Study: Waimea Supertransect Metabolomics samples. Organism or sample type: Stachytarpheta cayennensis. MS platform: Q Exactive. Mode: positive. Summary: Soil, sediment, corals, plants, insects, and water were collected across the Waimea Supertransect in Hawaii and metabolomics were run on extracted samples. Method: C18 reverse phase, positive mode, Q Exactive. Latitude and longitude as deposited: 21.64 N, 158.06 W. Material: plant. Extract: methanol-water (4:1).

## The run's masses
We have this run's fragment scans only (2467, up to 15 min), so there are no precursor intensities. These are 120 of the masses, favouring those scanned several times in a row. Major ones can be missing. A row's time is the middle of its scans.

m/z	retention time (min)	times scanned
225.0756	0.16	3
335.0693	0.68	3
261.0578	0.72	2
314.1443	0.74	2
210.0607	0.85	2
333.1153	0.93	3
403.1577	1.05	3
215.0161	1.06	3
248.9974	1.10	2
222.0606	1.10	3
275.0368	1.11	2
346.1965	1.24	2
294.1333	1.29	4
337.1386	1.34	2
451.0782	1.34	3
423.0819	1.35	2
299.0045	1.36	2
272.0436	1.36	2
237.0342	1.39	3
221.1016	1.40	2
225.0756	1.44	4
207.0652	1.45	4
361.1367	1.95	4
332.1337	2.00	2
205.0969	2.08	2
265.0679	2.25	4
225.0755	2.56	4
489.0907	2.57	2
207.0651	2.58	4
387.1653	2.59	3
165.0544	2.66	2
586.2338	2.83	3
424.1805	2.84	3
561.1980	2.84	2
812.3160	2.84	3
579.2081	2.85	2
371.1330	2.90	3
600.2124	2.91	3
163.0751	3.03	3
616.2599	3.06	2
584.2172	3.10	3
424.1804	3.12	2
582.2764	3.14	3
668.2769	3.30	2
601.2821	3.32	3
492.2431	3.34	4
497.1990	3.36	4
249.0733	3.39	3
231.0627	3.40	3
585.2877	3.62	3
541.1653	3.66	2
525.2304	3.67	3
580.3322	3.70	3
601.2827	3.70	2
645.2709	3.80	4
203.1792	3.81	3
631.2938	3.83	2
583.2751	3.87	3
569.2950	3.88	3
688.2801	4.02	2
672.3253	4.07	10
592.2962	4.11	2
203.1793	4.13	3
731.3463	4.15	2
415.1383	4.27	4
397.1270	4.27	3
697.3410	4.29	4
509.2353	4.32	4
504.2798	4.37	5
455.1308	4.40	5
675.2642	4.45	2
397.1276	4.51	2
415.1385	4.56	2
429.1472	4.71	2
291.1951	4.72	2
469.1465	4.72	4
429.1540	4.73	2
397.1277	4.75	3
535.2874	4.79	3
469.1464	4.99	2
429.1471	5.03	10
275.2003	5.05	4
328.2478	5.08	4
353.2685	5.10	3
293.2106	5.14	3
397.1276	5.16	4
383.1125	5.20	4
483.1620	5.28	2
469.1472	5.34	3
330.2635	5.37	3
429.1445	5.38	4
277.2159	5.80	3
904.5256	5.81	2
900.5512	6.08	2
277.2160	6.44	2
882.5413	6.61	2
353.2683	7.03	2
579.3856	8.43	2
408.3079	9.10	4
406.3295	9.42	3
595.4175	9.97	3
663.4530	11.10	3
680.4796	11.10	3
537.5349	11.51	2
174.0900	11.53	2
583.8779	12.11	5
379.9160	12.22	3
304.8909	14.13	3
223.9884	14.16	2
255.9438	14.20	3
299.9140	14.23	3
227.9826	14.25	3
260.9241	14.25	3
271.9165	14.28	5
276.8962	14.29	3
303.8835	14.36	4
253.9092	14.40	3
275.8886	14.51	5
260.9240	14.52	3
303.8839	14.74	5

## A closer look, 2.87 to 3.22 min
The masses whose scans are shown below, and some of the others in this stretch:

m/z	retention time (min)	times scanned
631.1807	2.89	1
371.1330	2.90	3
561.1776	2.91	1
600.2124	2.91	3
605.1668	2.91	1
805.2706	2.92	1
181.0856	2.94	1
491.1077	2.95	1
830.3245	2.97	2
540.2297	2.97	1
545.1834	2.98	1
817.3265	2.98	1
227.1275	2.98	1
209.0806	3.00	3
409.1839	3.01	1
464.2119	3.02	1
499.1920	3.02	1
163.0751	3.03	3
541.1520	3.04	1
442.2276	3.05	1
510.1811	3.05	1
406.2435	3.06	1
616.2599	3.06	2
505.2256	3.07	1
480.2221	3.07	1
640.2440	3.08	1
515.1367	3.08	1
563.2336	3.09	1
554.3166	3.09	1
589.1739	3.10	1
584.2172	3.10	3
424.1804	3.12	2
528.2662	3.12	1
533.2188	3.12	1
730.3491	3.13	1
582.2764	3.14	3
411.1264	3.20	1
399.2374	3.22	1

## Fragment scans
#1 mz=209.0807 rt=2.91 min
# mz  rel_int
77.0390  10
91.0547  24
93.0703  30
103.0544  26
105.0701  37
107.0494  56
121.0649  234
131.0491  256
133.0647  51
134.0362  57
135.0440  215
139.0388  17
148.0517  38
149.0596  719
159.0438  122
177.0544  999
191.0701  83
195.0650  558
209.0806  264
Composition C11H13O4+; not identified further. Possibly formed in the source.
Annotated peaks: 107.0494 C7H7O+; 121.0649 C8H9O+; 131.0491 C9H7O+; 133.0647 C9H9O+; 135.0440 C8H7O2+; 149.0596 C9H9O2+; 159.0438 C10H7O2+; 177.0544 C10H9O3+; 191.0701 C11H11O3+; 195.0650 C10H11O4+; 209.0806 C11H13O4+ precursor

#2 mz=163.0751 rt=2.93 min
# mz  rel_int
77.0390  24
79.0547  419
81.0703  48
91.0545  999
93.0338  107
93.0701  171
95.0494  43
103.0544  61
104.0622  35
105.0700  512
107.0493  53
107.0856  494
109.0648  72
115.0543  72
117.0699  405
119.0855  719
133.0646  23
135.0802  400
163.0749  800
Composition C10H11O2+; not identified further.
Annotated peaks: 79.0547 C6H7+; 81.0703 C6H9+; 91.0545 C7H7+; 93.0338 C6H5O+; 93.0701 C7H9+; 95.0494 C6H7O+; 103.0544 C8H7+; 105.0700 C8H9+; 107.0493 C7H7O+; 107.0856 C8H11+; 109.0648 C7H9O+; 115.0543 C9H7+; 117.0699 C9H9+; 119.0855 C9H11+; 135.0802 C9H11O+; 163.0749 C10H11O2+ precursor

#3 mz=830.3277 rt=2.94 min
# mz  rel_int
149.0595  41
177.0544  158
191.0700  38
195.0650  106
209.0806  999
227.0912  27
Likely formula C17H26O11 ([2M+NH4]+, ion C34H56NO22+). Class: Prenol lipids. Another ion of the same compound would help confirm this.
Annotated peaks: 149.0595 C9H9O2+; 177.0544 C10H9O3+; 195.0650 C10H11O4+; 209.0806 C11H13O4+

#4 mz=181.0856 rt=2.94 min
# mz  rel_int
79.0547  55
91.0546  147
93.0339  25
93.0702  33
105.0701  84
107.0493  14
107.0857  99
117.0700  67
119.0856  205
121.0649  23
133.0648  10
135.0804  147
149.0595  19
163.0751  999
Composition C10H13O3+; not identified further.
Annotated peaks: 79.0547 C6H7+; 91.0546 C7H7+; 105.0701 C8H9+; 107.0857 C8H11+; 117.0700 C9H9+; 119.0856 C9H11+; 135.0804 C9H11O+; 163.0751 C10H11O2+

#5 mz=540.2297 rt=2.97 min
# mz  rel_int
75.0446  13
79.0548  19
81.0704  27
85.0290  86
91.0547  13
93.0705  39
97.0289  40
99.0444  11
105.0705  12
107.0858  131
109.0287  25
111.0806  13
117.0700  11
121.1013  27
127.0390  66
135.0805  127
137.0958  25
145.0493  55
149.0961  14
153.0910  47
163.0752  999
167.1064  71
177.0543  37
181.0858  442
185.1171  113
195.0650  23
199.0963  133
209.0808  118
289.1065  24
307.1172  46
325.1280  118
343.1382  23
Likely formula C22H34O14 ([M+NH4]+, ion C22H38NO14+).
Annotated peaks: 85.0290 C4H5O2+; 97.0289 C5H5O2+; 107.0858 C8H11+; 127.0390 C6H7O3+; 135.0805 C9H11O+; 145.0493 C6H9O4+; 153.0910 C9H13O2+; 163.0752 C10H11O2+; 167.1064 C10H15O2+; 181.0858 C10H13O3+; 185.1171 C10H17O3+; 199.0963 C10H15O4+; 209.0808 C11H13O4+

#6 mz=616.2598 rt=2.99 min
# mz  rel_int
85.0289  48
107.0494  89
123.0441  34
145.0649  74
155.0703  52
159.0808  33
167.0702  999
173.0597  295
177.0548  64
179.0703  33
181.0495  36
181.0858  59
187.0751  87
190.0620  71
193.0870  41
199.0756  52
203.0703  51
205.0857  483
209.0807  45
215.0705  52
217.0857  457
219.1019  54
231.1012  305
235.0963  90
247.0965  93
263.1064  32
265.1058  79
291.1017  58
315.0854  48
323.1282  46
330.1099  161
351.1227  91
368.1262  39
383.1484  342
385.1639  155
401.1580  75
Likely formula C28H38O14 ([M+NH4]+, ion C28H42NO14+). Class: Lignan glycosides.
Annotated peaks: 85.0289 C4H5O2+; 107.0494 C7H7O+; 145.0649 C10H9O+; 155.0703 C8H11O3+; 167.0702 C9H11O3+; 173.0597 C11H9O2+; 177.0548 C10H9O3+; 181.0858 C10H13O3+; 187.0751 C12H11O2+; 193.0870 C11H13O3+; 199.0756 C13H11O2+; 203.0703 C12H11O3+; 205.0857 C12H13O3+; 209.0807 C11H13O4+; 215.0705 C13H11O3+; 217.0857 C13H13O3+; 219.1019 C13H15O3+; 231.1012 C14H15O3+; 235.0963 C13H15O4+; 247.0965 C14H15O4+; 291.1017 C19H15O3+; 323.1282 C20H19O4+; 330.1099 C18H18O6+•

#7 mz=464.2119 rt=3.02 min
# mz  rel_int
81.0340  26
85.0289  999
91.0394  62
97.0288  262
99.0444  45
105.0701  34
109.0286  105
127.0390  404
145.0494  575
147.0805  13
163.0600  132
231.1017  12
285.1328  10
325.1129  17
Likely formula C20H30O11 ([M+NH4]+, ion C20H34NO11+). Class: Organooxygen compounds.
Annotated peaks: 85.0289 C4H5O2+; 91.0394 C3H7O3+; 97.0288 C5H5O2+; 99.0444 C5H7O2+; 109.0286 C6H5O2+; 127.0390 C6H7O3+; 145.0494 C6H9O4+; 163.0600 C6H11O5+
Ranked candidates for C20H30O11 [M+NH4]+: OCC1OC(OCC2OC(OCCc3ccccc3)C(O)C(O)C2O)C(O)C(O)C1O (0.13); Phenethyl sophoroside, OCC1OC(OC2C(OCCc3ccccc3)OC(CO)C(O)C2O)C(O)C(O)C1O (0.07); not listed (0.80)

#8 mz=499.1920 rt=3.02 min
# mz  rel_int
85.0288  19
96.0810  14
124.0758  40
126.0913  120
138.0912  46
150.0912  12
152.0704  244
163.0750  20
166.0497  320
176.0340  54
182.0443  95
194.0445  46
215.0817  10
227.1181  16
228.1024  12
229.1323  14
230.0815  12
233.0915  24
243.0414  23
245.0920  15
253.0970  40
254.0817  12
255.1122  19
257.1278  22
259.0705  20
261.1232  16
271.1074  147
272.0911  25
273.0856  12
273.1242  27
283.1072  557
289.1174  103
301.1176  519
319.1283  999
Likely formula C22H30N2O11 ([M+H]+, ion C22H31N2O11+).
Annotated peaks: 126.0913 C7H12NO+; 138.0912 C8H12NO+; 152.0704 C8H10NO2+; 166.0497 C8H8NO3+; 176.0340 C9H6NO3+; 182.0443 C8H8NO4+; 194.0445 C9H8NO4+; 271.1074 C15H15N2O3+; 301.1176 C16H17N2O4+; 319.1283 C16H19N2O5+

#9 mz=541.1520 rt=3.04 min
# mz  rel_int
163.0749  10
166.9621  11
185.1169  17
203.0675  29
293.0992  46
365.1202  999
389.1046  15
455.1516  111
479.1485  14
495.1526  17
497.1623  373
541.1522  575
Likely formula C22H30O14 ([M+Na]+, ion C22H30NaO14+).
Annotated peaks: 293.0992 C13H18NaO6+; 365.1202 C16H22NaO8+; 455.1516 C19H28NaO11+; 497.1623 C21H30NaO12+; 541.1522 C22H30NaO14+ precursor

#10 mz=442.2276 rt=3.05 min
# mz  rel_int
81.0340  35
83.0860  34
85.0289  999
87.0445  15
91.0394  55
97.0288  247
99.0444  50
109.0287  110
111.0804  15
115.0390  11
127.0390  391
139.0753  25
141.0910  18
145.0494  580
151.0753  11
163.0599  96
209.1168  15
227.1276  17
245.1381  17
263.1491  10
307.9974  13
Likely formula C18H32O11 ([M+NH4]+, ion C18H36NO11+). Class: Fatty Acyls.
Annotated peaks: 85.0289 C4H5O2+; 91.0394 C3H7O3+; 97.0288 C5H5O2+; 99.0444 C5H7O2+; 109.0287 C6H5O2+; 127.0390 C6H7O3+; 145.0494 C6H9O4+; 163.0599 C6H11O5+

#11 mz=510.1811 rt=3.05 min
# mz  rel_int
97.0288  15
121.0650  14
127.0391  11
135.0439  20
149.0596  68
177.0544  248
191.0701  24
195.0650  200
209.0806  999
Composition C20H32NO14+; not identified further. Class: Prenol lipids.
Annotated peaks: 149.0596 C9H9O2+; 177.0544 C10H9O3+; 195.0650 C10H11O4+; 209.0806 C11H13O4+

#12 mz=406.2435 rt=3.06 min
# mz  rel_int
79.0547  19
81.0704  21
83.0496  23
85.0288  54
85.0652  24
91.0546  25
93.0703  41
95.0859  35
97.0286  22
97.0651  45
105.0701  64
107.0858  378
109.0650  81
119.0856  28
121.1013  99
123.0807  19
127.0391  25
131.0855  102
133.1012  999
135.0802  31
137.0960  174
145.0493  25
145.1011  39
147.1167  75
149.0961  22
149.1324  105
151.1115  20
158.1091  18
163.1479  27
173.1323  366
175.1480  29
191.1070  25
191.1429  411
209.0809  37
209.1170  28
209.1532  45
Likely formula C19H32O8 ([M+NH4]+, ion C19H36NO8+). Class: Prenol lipids.
Annotated peaks: 85.0288 C4H5O2+; 93.0703 C7H9+; 97.0651 C6H9O+; 105.0701 C8H9+; 107.0858 C8H11+; 109.0650 C7H9O+; 121.1013 C9H13+; 131.0855 C10H11+; 133.1012 C10H13+; 137.0960 C9H13O+; 147.1167 C11H15+; 149.1324 C11H17+; 173.1323 C13H17+; 191.1429 C13H19O+; 209.1532 C13H21O2+

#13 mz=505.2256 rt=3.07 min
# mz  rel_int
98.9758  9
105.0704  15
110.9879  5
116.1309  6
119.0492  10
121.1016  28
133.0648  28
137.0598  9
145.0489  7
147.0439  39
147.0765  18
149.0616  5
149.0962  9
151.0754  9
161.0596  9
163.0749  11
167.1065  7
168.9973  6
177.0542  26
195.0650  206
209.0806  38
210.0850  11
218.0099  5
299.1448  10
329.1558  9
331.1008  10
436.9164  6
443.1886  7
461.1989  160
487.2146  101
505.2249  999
Tentative composition C21H38NaO12+.
Annotated peaks: 105.0704 C8H9+; 119.0492 C8H7O+; 121.1016 C9H13+; 133.0648 C9H9O+; 137.0598 C8H9O2+; 147.0439 C9H7O2+; 149.0962 C10H13O+; 151.0754 C9H11O2+; 161.0596 C10H9O2+; 163.0749 C10H11O2+; 177.0542 C10H9O3+; 195.0650 C10H11O4+; 209.0806 C11H13O4+; 331.1008 C12H20NaO9+; 461.1989 C19H34NaO11+; 487.2146 C21H36NaO11+; 505.2249 C21H38NaO12+ precursor

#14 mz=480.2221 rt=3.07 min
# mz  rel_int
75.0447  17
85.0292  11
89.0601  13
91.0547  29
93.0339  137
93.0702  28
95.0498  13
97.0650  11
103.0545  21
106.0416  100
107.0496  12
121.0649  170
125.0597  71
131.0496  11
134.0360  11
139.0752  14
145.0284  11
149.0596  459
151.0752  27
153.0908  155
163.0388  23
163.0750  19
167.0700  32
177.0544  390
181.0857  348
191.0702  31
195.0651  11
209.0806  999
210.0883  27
Likely formula C24H30O9 ([M+NH4]+, ion C24H34NO9+).
Annotated peaks: 93.0339 C6H5O+; 106.0416 C7H6O+•; 121.0649 C8H9O+; 125.0597 C7H9O2+; 149.0596 C9H9O2+; 153.0908 C9H13O2+; 177.0544 C10H9O3+; 181.0857 C10H13O3+; 209.0806 C11H13O4+

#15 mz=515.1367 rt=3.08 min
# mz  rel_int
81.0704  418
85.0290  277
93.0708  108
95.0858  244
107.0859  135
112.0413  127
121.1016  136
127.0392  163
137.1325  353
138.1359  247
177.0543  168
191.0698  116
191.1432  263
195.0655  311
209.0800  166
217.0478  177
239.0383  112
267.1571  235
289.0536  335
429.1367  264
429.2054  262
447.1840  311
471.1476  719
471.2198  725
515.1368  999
Likely formula C20H28O14 ([M+Na]+, ion C20H28NaO14+). A better scan would help confirm this.
Annotated peaks: 81.0704 C6H9+; 85.0290 C4H5O2+; 93.0708 C7H9+; 95.0858 C7H11+; 107.0859 C8H11+; 121.1016 C9H13+; 127.0392 C6H7O3+; 137.1325 C10H17+; 177.0543 C10H9O3+; 191.0698 C11H11O3+; 191.1432 C13H19O+; 195.0655 C10H11O4+; 209.0800 C11H13O4+; 217.0478 C10H10NaO4+; 239.0383 C5H12NaO9+; 267.1571 C13H24NaO4+; 289.0536 C9H14NaO9+; 429.1367 C17H26NaO11+; 471.1476 C19H28NaO12+; 515.1368 C20H28NaO14+ precursor
Ranked candidates for C20H28O14 [M+Na]+: COC(=O)C1=COC(OC2OC(COC(=O)CC(=O)O)C(O)C(O)C2O)C2C1C(O)CC2(C)O (in silico) (0.12); not listed (0.88)

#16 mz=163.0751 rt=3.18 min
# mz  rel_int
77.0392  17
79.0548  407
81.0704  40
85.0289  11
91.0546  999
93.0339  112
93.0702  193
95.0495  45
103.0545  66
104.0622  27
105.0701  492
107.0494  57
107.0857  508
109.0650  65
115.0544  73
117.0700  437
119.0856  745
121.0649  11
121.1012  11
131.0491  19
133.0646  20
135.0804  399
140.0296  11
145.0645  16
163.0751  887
Composition C10H11O2+; not identified further.
Annotated peaks: 79.0548 C6H7+; 81.0704 C6H9+; 91.0546 C7H7+; 93.0339 C6H5O+; 93.0702 C7H9+; 95.0495 C6H7O+; 103.0545 C8H7+; 105.0701 C8H9+; 107.0494 C7H7O+; 107.0857 C8H11+; 109.0650 C7H9O+; 115.0544 C9H7+; 117.0700 C9H9+; 119.0856 C9H11+; 135.0804 C9H11O+; 163.0751 C10H11O2+ precursor

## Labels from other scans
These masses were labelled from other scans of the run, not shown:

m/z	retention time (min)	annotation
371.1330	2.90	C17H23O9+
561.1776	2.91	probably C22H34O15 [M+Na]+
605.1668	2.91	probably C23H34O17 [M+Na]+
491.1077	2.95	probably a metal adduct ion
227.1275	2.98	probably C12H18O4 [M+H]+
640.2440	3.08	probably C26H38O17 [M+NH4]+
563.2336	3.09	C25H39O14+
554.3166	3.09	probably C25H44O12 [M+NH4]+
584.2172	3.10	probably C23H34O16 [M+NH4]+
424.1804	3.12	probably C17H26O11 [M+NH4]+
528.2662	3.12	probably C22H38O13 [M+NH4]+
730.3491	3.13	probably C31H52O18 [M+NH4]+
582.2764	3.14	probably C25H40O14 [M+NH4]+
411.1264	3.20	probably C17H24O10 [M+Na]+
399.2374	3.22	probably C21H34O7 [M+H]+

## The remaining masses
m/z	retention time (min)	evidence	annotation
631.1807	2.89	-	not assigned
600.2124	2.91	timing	probably [M+NH4]+ of the molecule that gives 605.1668 (C23H34O17)
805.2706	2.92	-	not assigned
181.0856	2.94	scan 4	C10H13O3+
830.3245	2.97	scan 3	probably C17H26O11 [2M+NH4]+
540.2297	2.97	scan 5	probably C22H34O14 [M+NH4]+
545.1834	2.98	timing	probably [M+Na]+ of the molecule that gives 540.2297 (C22H34O14)
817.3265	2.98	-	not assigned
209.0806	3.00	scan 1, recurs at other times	C11H13O4+ (perhaps background, or a peak's tail)
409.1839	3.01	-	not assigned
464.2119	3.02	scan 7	probably C20H30O11 [M+NH4]+
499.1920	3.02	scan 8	probably C22H30N2O11 [M+H]+
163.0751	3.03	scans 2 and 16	C10H11O2+
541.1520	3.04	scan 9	probably C22H30O14 [M+Na]+
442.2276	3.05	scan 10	probably C18H32O11 [M+NH4]+
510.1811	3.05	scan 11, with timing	probably [M+NH4]+ of the molecule that gives 515.1367 (C20H28O14)
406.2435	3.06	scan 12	probably C19H32O8 [M+NH4]+
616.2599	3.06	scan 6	probably C28H38O14 [M+NH4]+
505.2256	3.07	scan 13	tentatively C21H38NaO12+
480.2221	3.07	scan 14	probably C24H30O9 [M+NH4]+
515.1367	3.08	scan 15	probably C20H28O14 [M+Na]+
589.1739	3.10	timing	probably [M+Na]+ of the molecule that gives 584.2172 (C23H34O16)
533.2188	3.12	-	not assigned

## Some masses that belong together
- At 2.91 min, 2 masses probably come from one molecule, C23H34O17: 605.1668 [M+Na]+ and 600.2124 [M+NH4]+.
- At 2.97 min, 2 masses probably come from one molecule, C22H34O14: 540.2297 [M+NH4]+ and 545.1834 [M+Na]+.
- At 3.08 min, 2 masses probably come from one molecule, C20H28O14: 515.1367 [M+Na]+ and 510.1811 [M+NH4]+.
- At 3.10 min, 2 masses probably come from one molecule, C23H34O16: 584.2172 [M+NH4]+ and 589.1739 [M+Na]+.